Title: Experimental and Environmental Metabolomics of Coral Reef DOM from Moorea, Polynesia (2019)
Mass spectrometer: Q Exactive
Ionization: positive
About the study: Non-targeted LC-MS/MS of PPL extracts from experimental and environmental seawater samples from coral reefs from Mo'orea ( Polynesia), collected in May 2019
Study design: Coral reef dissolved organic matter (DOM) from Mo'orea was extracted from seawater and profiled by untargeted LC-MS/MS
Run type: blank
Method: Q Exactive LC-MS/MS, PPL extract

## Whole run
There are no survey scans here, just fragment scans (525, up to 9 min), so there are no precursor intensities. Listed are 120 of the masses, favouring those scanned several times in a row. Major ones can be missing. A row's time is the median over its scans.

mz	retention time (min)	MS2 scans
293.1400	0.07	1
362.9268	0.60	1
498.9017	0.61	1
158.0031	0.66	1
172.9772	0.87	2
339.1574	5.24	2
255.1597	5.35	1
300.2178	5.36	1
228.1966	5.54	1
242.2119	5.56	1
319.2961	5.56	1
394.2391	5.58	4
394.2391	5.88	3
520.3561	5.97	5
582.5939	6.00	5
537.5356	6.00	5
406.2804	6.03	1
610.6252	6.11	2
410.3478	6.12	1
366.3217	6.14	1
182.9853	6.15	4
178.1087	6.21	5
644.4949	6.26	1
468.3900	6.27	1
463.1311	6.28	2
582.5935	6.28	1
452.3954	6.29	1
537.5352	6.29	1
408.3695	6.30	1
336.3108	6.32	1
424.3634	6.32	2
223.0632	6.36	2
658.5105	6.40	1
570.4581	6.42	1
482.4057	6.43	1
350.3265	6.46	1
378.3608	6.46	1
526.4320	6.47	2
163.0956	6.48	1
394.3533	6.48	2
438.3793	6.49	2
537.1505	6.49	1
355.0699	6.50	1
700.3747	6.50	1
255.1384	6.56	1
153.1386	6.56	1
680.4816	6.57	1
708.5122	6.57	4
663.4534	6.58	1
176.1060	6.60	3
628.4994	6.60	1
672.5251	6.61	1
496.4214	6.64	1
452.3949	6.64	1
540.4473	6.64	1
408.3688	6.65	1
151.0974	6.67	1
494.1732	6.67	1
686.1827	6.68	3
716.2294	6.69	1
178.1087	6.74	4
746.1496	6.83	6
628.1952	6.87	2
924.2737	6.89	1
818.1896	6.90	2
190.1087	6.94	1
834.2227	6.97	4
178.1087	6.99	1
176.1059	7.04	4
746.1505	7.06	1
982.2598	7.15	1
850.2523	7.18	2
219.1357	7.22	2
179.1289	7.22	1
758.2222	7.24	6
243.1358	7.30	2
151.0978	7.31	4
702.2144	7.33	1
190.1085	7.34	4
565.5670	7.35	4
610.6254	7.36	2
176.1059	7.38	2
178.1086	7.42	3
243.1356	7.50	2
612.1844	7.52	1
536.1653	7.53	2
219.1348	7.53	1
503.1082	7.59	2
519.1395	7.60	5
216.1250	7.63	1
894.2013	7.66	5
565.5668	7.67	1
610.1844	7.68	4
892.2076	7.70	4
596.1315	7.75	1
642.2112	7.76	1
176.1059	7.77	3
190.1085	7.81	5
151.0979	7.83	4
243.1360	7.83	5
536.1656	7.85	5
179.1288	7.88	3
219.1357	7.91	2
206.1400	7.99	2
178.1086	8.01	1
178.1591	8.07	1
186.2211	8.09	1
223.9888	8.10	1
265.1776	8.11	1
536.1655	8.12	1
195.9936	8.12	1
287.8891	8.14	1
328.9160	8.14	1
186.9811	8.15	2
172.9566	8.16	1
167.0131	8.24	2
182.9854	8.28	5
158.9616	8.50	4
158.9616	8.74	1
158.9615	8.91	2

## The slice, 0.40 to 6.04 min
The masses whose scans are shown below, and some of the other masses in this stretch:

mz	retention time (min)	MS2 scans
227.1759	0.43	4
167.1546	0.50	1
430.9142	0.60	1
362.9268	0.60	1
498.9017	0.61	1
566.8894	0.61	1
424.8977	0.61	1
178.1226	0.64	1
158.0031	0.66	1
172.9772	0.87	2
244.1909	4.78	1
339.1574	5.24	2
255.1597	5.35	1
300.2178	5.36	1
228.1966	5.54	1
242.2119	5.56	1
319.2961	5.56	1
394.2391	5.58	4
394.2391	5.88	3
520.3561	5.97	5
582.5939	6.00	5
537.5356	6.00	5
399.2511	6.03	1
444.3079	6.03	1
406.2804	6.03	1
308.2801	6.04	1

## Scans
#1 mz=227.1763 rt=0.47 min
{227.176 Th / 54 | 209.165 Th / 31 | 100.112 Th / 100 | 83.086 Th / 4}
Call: Tentatively 1,8-diazacyclotetradecane-2,7-dione, O=C1CCCCC(=O)NCCCCCCN1 (C12H22N2O2, [M+H]+). Confidence 0.64.
Possible structures for C12H22N2O2 [M+H]+ (probability):
- 1,8-diazacyclotetradecane-2,7-dione, O=C1CCCCC(=O)NCCCCCCN1 0.64
- something else 0.36
Peak assignments:
- 100.112 C6H14N+ loss of C6H9NO2
- 209.165 C12H21N2O+ loss of H2O
- 227.176 C12H23N2O2+ (precursor)

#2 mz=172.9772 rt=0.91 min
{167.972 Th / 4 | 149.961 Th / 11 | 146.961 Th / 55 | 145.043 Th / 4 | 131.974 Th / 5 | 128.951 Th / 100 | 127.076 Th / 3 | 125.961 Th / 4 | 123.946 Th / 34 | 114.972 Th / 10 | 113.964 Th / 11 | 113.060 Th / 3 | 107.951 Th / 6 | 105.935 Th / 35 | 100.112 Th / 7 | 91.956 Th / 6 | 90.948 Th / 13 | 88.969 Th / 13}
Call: Reads as inorganic or metal-containing ion. Confidence 0.80.

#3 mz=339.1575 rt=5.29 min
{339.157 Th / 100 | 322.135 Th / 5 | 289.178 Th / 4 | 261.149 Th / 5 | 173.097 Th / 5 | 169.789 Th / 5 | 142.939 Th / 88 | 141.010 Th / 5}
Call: Candidate ion formulas, none certain: C16H28KO5+, score 0.24.

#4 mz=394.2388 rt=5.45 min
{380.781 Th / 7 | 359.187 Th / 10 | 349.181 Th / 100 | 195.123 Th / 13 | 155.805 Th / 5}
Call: Ion formula probably C25H32NO3+. Confidence 0.54.
Peak assignments:
- 349.181 C23H25O3+ loss of C2H7N

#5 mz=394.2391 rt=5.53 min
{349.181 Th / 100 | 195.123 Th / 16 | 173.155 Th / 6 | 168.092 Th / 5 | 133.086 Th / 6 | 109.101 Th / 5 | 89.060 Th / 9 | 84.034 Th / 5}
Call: Losses from the precursor: C2H7N to 349.181. Low-mass fragments fit 173.155 C10H21O2+, 109.101 C8H13+, 89.060 C4H9O2+.

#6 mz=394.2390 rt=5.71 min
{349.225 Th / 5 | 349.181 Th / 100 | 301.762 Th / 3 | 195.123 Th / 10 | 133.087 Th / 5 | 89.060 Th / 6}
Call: Losses from the precursor: C2H7N to 349.181. Low-mass fragments fit 133.087 C6H13O3+, 89.060 C4H9O2+.

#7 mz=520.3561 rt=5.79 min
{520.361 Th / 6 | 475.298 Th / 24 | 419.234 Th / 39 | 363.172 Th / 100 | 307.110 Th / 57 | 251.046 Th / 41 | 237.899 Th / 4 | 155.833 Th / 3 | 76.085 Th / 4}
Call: Tentatively bis(2,4-ditert-butylphenyl) ethyl phosphate, CCOP(=O)(Oc1ccc(C(C)(C)C)cc1C(C)(C)C)Oc1ccc(C(C)(C)C)cc1C(C)(C)C (C30H47O4P, [M+NH4]+). Confidence 0.65.
Possible structures for C30H47O4P [M+NH4]+ (probability):
- bis(2,4-ditert-butylphenyl) ethyl phosphate, CCOP(=O)(Oc1ccc(C(C)(C)C)cc1C(C)(C)C)Oc1ccc(C(C)(C)C)cc1C(C)(C)C 0.65
- something else 0.35
Peak assignments:
- 251.046 C12H12O4P+
- 307.110 C16H20O4P+
- 363.172 C20H28O4P+ loss of C10H23N
- 419.234 C24H36O4P+ loss of C6H15N
- 475.298 C28H44O4P+ loss of C2H7N
- 520.361 C30H51NO4P+ (precursor)

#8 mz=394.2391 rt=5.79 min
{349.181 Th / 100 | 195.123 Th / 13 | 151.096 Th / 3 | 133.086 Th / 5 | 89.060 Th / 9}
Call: Losses from the precursor: C2H7N to 349.181. Low-mass fragments fit 89.060 C4H9O2+.

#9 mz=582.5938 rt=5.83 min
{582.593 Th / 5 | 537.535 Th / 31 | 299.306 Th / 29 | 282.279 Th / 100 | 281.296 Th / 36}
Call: Tentatively N-[2-(hexadecanoylamino)ethyl]octadecanamide, CCCCCCCCCCCCCCCCCC(=O)NCCNC(=O)CCCCCCCCCCCCCCC or a related isomer (C36H72N2O2, [M+NH4]+). Confidence 0.65.
Peak assignments:
- 281.296 C18H37N2+
- 282.279 C18H36NO+
- 299.306 C18H39N2O+
- 537.535 C34H69N2O2+ loss of C2H7N
- 582.593 C36H76N3O2+ (precursor)

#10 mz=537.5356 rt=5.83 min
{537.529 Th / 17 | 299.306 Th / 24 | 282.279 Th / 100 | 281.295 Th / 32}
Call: Likely N-[2-(hexadecanoylamino)ethyl]hexadecanamide, CCCCCCCCCCCCCCCC(=O)NCCNC(=O)CCCCCCCCCCCCCCC or a close isomer (C34H68N2O2, [M+H]+). Confidence 0.73.
Peak assignments:
- 281.295 C18H37N2+
- 282.279 C18H36NO+
- 299.306 C18H39N2O+

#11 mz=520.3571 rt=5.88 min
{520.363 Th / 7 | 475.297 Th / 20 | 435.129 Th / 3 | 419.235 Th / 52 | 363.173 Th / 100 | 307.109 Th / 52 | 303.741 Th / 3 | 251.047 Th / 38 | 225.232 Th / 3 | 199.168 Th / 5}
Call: Tentatively bis(2,4-ditert-butylphenyl) ethyl phosphate, CCOP(=O)(Oc1ccc(C(C)(C)C)cc1C(C)(C)C)Oc1ccc(C(C)(C)C)cc1C(C)(C)C (C30H47O4P, [M+NH4]+). Confidence 0.64.
Possible structures for C30H47O4P [M+NH4]+ (probability):
- bis(2,4-ditert-butylphenyl) ethyl phosphate, CCOP(=O)(Oc1ccc(C(C)(C)C)cc1C(C)(C)C)Oc1ccc(C(C)(C)C)cc1C(C)(C)C 0.64
- something else 0.36
Peak assignments:
- 251.047 C12H12O4P+
- 307.109 C16H20O4P+
- 363.173 C20H28O4P+ loss of C10H23N
- 419.235 C24H36O4P+ loss of C6H15N
- 475.297 C28H44O4P+ loss of C2H7N

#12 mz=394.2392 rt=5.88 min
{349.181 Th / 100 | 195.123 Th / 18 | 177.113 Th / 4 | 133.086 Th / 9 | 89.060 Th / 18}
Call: Losses from the precursor: C2H7N to 349.181. Low-mass fragments fit 89.060 C4H9O2+.

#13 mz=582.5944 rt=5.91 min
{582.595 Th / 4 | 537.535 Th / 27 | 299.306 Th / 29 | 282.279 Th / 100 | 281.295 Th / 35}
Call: Tentatively N-[2-(hexadecanoylamino)ethyl]octadecanamide, CCCCCCCCCCCCCCCCCC(=O)NCCNC(=O)CCCCCCCCCCCCCCC or a related isomer (C36H72N2O2, [M+NH4]+). Confidence 0.65.
Peak assignments:
- 281.295 C18H37N2+
- 282.279 C18H36NO+
- 299.306 C18H39N2O+
- 537.535 C34H69N2O2+ loss of C2H7N
- 582.595 C36H76N3O2+ (precursor)

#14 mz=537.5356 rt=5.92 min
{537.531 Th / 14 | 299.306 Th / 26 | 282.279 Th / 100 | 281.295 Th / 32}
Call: Likely N-[2-(hexadecanoylamino)ethyl]hexadecanamide, CCCCCCCCCCCCCCCC(=O)NCCNC(=O)CCCCCCCCCCCCCCC or a close isomer (C34H68N2O2, [M+H]+). Confidence 0.73. Class: Fatty Acyls.
Peak assignments:
- 281.295 C18H37N2+
- 282.279 C18H36NO+
- 299.306 C18H39N2O+
- 537.531 C34H69N2O2+ (precursor)

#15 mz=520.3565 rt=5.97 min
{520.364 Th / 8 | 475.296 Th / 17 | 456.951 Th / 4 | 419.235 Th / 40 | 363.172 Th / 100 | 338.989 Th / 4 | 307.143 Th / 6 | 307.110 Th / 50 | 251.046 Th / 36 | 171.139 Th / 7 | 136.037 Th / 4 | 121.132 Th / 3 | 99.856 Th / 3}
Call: Tentatively bis(2,4-ditert-butylphenyl) ethyl phosphate, CCOP(=O)(Oc1ccc(C(C)(C)C)cc1C(C)(C)C)Oc1ccc(C(C)(C)C)cc1C(C)(C)C (C30H47O4P, [M+NH4]+). Confidence 0.64.
Possible structures for C30H47O4P [M+NH4]+ (probability):
- bis(2,4-ditert-butylphenyl) ethyl phosphate, CCOP(=O)(Oc1ccc(C(C)(C)C)cc1C(C)(C)C)Oc1ccc(C(C)(C)C)cc1C(C)(C)C 0.64
- something else 0.36
Peak assignments:
- 251.046 C12H12O4P+
- 307.110 C16H20O4P+
- 363.172 C20H28O4P+ loss of C10H23N
- 419.235 C24H36O4P+ loss of C6H15N
- 475.296 C28H44O4P+ loss of C2H7N

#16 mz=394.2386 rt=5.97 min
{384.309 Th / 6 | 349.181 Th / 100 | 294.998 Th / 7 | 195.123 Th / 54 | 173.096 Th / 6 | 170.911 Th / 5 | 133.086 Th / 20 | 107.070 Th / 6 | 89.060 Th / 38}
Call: Losses from the precursor: C2H7N to 349.181. Low-mass fragments fit 107.070 C4H11O3+, 89.060 C4H9O2+.

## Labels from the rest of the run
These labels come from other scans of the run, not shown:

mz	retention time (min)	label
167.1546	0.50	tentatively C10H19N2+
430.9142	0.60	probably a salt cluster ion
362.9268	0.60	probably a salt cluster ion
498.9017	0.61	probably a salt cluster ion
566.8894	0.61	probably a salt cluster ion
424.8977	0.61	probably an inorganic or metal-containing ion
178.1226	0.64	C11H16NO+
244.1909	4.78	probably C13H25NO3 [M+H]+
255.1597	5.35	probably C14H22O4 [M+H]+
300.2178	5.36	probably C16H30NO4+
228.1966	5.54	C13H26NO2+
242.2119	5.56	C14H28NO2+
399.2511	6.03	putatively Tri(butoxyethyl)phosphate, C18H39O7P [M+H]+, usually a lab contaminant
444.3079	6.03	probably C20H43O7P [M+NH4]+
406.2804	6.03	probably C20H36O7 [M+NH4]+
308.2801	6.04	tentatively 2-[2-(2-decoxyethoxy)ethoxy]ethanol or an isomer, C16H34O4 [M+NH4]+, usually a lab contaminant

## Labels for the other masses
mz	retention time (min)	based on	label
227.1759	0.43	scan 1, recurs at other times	tentatively 1,8-diazacyclotetradecane-2,7-dione, C12H22N2O2 [M+H]+, usually a lab contaminant (perhaps background, or a peak's tail)
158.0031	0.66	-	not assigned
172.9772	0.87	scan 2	probably an inorganic or metal-containing ion
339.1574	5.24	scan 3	not assigned
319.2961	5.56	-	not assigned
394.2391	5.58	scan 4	tentatively C25H32NO3+
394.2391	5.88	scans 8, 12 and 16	not assigned
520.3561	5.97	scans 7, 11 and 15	tentatively bis(2,4-ditert-butylphenyl) ethyl phosphate, C30H47O4P [M+NH4]+, usually a lab contaminant
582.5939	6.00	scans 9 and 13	tentatively N-[2-(hexadecanoylamino)ethyl]octadecanamide or an isomer, C36H72N2O2 [M+NH4]+, usually a lab contaminant
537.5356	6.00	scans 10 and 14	likely N-[2-(hexadecanoylamino)ethyl]hexadecanamide or an isomer, C34H68N2O2 [M+H]+, usually a lab contaminant